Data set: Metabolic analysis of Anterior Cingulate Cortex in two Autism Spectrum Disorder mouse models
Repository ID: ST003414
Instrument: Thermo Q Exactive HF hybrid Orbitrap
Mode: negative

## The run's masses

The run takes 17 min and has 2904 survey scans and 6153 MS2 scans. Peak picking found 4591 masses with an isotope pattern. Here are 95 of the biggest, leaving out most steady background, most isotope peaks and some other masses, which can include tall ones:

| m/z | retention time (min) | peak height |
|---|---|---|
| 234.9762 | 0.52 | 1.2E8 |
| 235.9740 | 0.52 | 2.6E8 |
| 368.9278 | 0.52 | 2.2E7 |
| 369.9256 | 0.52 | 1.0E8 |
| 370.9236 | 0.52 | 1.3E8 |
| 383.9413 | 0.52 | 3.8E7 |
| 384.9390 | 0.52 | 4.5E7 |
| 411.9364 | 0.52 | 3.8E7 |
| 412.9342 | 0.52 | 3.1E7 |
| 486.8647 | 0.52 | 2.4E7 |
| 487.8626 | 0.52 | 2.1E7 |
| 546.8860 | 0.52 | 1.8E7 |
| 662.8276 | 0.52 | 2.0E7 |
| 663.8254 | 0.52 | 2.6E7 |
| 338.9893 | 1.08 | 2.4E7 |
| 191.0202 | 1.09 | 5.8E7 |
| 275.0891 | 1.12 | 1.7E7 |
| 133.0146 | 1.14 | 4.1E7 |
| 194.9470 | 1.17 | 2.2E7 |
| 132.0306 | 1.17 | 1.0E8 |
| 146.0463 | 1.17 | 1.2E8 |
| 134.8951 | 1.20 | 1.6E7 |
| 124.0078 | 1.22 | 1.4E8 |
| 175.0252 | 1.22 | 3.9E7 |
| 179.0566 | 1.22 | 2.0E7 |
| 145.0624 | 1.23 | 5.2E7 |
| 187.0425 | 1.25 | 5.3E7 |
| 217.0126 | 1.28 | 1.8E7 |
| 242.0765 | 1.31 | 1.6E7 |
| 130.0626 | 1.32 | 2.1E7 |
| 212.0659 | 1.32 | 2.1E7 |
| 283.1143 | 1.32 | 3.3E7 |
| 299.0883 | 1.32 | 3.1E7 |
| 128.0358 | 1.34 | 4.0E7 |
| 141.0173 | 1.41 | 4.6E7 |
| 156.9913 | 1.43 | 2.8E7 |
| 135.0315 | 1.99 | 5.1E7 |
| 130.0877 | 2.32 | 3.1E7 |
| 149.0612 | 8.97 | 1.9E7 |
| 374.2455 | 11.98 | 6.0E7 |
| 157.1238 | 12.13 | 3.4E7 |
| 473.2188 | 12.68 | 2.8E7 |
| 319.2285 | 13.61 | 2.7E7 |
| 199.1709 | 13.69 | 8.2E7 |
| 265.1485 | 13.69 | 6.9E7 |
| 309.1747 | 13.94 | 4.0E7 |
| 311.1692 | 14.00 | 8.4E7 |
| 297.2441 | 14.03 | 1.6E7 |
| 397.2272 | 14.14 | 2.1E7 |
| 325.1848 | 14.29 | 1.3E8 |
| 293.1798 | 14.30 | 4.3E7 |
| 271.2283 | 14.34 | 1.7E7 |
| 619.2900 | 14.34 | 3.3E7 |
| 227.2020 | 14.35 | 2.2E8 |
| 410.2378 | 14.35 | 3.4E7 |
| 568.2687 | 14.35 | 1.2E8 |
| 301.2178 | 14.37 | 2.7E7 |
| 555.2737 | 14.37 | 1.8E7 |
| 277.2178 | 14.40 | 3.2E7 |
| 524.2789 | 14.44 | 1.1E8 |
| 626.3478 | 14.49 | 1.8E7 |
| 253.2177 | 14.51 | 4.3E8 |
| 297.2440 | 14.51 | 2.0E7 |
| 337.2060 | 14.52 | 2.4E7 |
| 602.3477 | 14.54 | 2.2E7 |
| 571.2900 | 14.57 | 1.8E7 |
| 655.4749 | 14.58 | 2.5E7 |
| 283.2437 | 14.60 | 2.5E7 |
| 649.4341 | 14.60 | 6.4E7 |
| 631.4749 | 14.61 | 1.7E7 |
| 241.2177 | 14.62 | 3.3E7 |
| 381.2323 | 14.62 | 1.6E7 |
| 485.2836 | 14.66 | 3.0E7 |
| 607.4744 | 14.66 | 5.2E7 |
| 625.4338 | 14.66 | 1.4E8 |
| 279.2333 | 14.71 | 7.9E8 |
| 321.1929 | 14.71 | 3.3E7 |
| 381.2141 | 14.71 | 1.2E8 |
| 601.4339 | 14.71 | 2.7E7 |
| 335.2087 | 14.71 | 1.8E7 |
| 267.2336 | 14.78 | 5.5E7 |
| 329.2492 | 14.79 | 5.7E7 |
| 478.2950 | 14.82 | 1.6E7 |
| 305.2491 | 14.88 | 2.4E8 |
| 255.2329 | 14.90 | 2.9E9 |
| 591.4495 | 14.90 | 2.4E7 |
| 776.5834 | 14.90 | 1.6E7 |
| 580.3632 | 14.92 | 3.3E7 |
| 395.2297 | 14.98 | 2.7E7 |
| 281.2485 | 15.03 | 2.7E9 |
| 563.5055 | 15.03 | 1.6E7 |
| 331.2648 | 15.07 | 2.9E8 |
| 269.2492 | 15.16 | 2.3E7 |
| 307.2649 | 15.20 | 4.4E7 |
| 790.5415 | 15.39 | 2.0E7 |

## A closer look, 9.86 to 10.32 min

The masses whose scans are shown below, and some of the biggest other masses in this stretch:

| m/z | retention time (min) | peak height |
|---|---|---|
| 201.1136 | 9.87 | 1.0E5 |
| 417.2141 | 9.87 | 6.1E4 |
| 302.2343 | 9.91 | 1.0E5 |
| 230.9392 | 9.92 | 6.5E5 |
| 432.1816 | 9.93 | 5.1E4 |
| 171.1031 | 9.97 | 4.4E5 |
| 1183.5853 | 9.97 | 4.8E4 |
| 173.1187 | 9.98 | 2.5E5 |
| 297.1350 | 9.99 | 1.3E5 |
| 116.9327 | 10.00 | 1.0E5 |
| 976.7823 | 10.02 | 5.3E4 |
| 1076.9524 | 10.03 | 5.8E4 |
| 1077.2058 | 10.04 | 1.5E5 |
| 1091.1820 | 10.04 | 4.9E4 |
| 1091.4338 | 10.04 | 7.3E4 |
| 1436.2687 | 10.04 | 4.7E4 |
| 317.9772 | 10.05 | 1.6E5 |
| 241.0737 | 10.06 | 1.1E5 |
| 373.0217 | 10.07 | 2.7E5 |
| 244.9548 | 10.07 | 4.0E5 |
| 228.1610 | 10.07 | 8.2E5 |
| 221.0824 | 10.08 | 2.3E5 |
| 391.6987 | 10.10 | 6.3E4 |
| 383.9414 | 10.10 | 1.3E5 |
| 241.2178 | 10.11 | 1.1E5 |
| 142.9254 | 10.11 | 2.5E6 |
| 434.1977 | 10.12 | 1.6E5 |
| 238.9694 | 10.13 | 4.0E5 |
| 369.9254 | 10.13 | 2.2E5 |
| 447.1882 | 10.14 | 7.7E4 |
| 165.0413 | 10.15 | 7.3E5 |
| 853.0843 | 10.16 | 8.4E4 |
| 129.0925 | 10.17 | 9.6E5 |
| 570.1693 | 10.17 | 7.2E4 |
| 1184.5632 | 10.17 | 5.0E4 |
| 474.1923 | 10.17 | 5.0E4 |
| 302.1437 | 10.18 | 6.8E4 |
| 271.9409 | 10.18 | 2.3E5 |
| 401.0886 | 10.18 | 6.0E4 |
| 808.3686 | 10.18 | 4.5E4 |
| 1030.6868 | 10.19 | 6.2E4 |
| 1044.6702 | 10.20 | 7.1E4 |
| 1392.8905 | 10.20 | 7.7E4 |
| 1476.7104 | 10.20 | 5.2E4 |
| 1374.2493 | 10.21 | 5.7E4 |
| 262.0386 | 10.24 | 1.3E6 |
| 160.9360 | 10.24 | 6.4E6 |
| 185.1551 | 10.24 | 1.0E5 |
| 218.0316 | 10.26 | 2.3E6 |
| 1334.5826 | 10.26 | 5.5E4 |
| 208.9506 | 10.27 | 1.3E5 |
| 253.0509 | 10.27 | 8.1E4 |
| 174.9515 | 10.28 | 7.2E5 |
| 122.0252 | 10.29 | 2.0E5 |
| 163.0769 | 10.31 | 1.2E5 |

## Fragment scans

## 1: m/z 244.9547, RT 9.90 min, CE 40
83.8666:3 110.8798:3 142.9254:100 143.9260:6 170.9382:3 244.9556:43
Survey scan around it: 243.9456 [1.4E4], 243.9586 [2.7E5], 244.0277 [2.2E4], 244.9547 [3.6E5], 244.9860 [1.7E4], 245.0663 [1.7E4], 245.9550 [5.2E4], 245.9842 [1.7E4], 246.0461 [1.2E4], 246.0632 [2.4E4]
Formula C5H6BrF3N2O ([M-H]-), rings plus double bonds: 2. No structure assigned.
Fragment ions: 142.9254 C3BrN2-; 244.9556 C5H5BrF3N2O- (precursor)

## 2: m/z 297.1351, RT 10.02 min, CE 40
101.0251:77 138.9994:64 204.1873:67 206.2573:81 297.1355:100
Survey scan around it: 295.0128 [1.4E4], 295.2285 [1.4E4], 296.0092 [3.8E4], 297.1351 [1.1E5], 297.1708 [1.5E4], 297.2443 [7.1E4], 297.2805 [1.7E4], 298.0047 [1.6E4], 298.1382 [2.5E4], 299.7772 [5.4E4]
Composition C15H21O6-; not identified further. A better scan would help confirm this.

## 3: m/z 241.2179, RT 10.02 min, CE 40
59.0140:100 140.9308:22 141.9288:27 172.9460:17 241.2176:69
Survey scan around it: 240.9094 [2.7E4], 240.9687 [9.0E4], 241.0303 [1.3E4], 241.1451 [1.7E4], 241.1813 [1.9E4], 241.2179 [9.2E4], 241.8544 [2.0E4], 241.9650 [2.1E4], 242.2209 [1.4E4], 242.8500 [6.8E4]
C15H29O2-; most likely C15H30O2 as [M-H]-. No structure assigned. (p = 0.98). Class: Fatty Acyls.
Chance of each structure for C15H30O2 [M-H]-: Methyl tetradecanoate, CCCCCCCCCCCCCC(=O)OC 21%; Tridecyl acetate, CCCCCCCCCCCCCOC(C)=O 4%; 10-methyldodecyl acetate, CCC(C)CCCCCCCCCOC(C)=O 3%; not listed 72%
Fragment ions: 59.0140 C2H3O2-; 241.2176 C15H29O2- (precursor)

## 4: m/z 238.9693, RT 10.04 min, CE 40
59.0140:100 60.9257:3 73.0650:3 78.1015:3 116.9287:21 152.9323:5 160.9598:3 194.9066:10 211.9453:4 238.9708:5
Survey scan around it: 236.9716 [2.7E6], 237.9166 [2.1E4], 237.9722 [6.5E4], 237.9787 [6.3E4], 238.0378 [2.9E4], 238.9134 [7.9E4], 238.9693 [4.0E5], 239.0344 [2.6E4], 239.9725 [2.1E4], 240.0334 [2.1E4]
Formula candidates: C6H7O6S2-, score 0.44.

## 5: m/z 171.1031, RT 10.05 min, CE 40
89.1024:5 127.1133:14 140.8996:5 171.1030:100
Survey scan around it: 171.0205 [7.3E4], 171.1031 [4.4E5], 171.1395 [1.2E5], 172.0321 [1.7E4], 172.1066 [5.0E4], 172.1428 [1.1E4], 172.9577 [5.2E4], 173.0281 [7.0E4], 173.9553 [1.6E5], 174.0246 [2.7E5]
Composition C9H15O3-; not identified further. (p = 0.98).
Fragment ions: 127.1133 C8H15O- loss of CO2; 171.1030 C9H15O3- (precursor)

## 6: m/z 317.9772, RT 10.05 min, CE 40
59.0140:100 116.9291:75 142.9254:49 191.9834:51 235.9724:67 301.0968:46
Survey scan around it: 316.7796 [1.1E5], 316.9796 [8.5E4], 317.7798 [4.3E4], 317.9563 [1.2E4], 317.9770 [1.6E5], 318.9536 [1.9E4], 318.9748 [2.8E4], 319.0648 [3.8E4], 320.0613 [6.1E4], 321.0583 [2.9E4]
Likely salt cluster ion: C6H11NO8PNaK-. (p = 0.83)

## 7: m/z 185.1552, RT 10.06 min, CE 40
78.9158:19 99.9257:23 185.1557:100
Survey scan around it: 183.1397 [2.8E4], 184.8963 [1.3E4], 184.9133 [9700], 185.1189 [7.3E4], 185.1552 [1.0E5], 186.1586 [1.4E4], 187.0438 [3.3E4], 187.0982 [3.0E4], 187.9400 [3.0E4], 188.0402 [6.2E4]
Ion formula probably C11H21O2-. A better scan would help confirm this.

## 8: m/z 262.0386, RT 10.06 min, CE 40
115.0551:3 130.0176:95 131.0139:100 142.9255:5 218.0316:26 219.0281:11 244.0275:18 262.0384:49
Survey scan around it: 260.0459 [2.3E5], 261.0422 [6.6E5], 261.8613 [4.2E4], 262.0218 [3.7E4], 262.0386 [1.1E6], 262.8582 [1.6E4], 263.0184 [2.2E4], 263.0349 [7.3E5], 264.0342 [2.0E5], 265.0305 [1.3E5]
Likely metal adduct ion. (p = 0.60)

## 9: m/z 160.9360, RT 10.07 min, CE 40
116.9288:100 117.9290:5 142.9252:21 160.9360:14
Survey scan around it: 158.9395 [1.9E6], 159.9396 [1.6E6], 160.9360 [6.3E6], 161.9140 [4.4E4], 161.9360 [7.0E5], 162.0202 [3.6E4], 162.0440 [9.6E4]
Likely inorganic or metal-containing ion. (p = 0.80)

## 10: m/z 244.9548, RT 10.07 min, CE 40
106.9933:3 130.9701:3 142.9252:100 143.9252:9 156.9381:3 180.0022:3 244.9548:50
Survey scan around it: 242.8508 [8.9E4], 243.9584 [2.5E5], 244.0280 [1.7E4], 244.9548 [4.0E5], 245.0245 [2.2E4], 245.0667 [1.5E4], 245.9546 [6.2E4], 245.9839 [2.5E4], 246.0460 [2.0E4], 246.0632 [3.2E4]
Likely inorganic or metal-containing ion. (p = 0.65)

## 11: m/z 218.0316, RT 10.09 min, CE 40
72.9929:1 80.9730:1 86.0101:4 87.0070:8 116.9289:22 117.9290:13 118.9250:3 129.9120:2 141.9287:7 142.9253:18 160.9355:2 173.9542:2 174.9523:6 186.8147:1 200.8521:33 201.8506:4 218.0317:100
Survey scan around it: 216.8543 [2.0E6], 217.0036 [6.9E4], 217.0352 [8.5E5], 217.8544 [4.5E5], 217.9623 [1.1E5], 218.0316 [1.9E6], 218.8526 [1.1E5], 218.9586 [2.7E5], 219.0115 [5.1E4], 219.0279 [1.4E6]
Likely inorganic or metal-containing ion. (p = 0.80)

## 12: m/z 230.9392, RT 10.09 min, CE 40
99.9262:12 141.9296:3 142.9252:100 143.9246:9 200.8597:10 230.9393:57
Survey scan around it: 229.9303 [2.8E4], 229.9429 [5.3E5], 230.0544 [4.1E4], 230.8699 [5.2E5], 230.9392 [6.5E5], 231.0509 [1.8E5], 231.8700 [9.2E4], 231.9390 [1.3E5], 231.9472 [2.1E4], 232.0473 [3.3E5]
Likely inorganic or metal-containing ion. (p = 0.80) The spectrum may be mixed.

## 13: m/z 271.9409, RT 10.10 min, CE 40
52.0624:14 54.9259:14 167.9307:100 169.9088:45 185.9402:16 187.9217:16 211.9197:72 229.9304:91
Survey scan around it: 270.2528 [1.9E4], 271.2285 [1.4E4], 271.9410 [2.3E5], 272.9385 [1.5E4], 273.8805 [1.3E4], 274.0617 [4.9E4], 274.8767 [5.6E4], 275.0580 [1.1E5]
Likely inorganic or metal-containing ion. (p = 0.80)

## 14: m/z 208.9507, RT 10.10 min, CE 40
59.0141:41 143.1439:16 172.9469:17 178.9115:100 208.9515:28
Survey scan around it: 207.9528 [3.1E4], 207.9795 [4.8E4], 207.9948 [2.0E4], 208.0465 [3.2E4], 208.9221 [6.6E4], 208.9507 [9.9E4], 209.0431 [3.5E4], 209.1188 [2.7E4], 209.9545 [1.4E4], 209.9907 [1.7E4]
Likely inorganic or metal-containing ion. (p = 0.80) The spectrum may be mixed.

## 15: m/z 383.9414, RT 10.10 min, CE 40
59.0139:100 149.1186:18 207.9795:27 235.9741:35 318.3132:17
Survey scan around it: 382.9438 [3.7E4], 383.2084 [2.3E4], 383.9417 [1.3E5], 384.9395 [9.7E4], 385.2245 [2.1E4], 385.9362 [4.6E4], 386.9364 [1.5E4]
Unassigned.

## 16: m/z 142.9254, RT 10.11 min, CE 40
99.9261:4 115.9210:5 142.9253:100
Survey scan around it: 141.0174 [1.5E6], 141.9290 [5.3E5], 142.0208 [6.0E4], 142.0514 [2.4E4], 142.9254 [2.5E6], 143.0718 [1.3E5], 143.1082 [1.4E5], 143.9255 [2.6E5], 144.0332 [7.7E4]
Ion formula probably C3BrN2-.

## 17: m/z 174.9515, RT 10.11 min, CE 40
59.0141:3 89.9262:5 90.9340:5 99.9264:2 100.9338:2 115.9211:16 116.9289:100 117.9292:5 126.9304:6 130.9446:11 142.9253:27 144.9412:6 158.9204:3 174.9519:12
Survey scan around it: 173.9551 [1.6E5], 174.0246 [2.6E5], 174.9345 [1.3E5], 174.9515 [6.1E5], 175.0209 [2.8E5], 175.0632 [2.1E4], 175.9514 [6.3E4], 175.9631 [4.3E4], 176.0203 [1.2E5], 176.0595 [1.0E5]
Likely inorganic or metal-containing ion. (p = 0.80)

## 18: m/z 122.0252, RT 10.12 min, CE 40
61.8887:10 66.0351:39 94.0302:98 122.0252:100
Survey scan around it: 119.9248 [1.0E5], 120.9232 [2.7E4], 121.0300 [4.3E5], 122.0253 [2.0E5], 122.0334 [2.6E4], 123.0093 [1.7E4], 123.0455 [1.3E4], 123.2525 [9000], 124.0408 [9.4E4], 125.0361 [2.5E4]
C6H4NO2-; most likely C6H5NO2 as [M-H]-. No structure assigned. (p = 0.92).
Chance of each structure for C6H5NO2 [M-H]-: 1-ethenylpyrrole-2,3-dione, C=CN1C=CC(=O)C1=O 7%; 3H-pyrrole-2,4-dicarbaldehyde, O=CC1=CN=C(C=O)C1 4%; 5-hydroxypyridine-2-carbaldehyde, O=Cc1ccc(O)cn1 3%; not listed 86%
Fragment ions: 66.0351 C4H4N- loss of C2O2; 94.0302 C5H4NO- loss of CO; 122.0252 C6H4NO2- (precursor)

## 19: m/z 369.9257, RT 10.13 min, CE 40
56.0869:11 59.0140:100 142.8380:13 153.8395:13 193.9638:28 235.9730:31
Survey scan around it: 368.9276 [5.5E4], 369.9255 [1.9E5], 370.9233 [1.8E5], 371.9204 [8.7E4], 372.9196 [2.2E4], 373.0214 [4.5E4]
Likely inorganic or metal-containing ion. (p = 0.80)

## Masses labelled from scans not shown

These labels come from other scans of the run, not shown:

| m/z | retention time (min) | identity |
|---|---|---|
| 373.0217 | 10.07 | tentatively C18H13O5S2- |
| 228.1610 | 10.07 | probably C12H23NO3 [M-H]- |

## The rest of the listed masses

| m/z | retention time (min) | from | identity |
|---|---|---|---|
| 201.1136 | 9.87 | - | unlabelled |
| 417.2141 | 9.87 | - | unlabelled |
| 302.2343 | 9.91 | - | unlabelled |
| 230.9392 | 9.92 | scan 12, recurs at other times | probably an inorganic or metal-containing ion (perhaps background, or a peak's tail) |
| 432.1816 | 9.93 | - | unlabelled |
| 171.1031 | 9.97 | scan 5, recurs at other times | C9H15O3- (perhaps background, or a peak's tail) |
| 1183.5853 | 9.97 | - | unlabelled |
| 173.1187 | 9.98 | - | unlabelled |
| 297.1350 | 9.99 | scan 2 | probably C15H21O6- |
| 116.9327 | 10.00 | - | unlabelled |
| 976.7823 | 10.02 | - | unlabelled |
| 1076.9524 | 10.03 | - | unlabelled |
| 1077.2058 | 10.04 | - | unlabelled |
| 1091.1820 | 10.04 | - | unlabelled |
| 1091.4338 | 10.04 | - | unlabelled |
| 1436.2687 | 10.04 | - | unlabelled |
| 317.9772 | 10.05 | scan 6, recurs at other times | probably a salt cluster ion (perhaps background, or a peak's tail) |
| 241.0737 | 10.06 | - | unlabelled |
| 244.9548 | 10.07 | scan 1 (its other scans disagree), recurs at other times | probably C5H6BrF3N2O [M-H]- (perhaps background, or a peak's tail) |
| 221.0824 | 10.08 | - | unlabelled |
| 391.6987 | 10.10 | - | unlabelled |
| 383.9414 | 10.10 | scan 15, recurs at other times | unlabelled (perhaps background, or a peak's tail) |
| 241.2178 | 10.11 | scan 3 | probably C15H30O2 [M-H]- |
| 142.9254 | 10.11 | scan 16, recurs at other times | tentatively C3BrN2- (perhaps background, or a peak's tail) |
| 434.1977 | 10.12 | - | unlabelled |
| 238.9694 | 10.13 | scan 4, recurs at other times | unlabelled (perhaps background, or a peak's tail) |
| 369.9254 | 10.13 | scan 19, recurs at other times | probably an inorganic or metal-containing ion (perhaps background, or a peak's tail) |
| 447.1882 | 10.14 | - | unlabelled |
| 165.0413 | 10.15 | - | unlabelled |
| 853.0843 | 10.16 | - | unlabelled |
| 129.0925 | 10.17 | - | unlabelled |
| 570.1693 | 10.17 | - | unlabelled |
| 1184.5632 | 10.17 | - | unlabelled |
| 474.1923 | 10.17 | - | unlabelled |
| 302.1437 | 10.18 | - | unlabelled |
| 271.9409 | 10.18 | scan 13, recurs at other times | probably an inorganic or metal-containing ion (perhaps background, or a peak's tail) |
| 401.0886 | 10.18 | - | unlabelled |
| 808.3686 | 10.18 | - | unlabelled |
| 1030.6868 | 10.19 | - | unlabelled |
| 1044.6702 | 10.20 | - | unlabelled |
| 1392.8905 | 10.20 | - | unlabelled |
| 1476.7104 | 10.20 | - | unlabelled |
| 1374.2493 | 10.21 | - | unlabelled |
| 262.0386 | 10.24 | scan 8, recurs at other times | probably a metal adduct ion (perhaps background, or a peak's tail) |
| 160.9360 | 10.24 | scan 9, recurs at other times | probably an inorganic or metal-containing ion (perhaps background, or a peak's tail) |
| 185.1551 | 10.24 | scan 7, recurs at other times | tentatively C11H21O2- (perhaps background, or a peak's tail) |
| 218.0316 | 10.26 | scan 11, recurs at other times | probably an inorganic or metal-containing ion (perhaps background, or a peak's tail) |
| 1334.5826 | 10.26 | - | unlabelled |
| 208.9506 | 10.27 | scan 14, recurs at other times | probably an inorganic or metal-containing ion (perhaps background, or a peak's tail) |
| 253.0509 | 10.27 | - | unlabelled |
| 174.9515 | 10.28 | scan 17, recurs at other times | probably an inorganic or metal-containing ion (perhaps background, or a peak's tail) |
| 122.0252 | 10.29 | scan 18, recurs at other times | probably C6H5NO2 [M-H]- (perhaps background, or a peak's tail) |
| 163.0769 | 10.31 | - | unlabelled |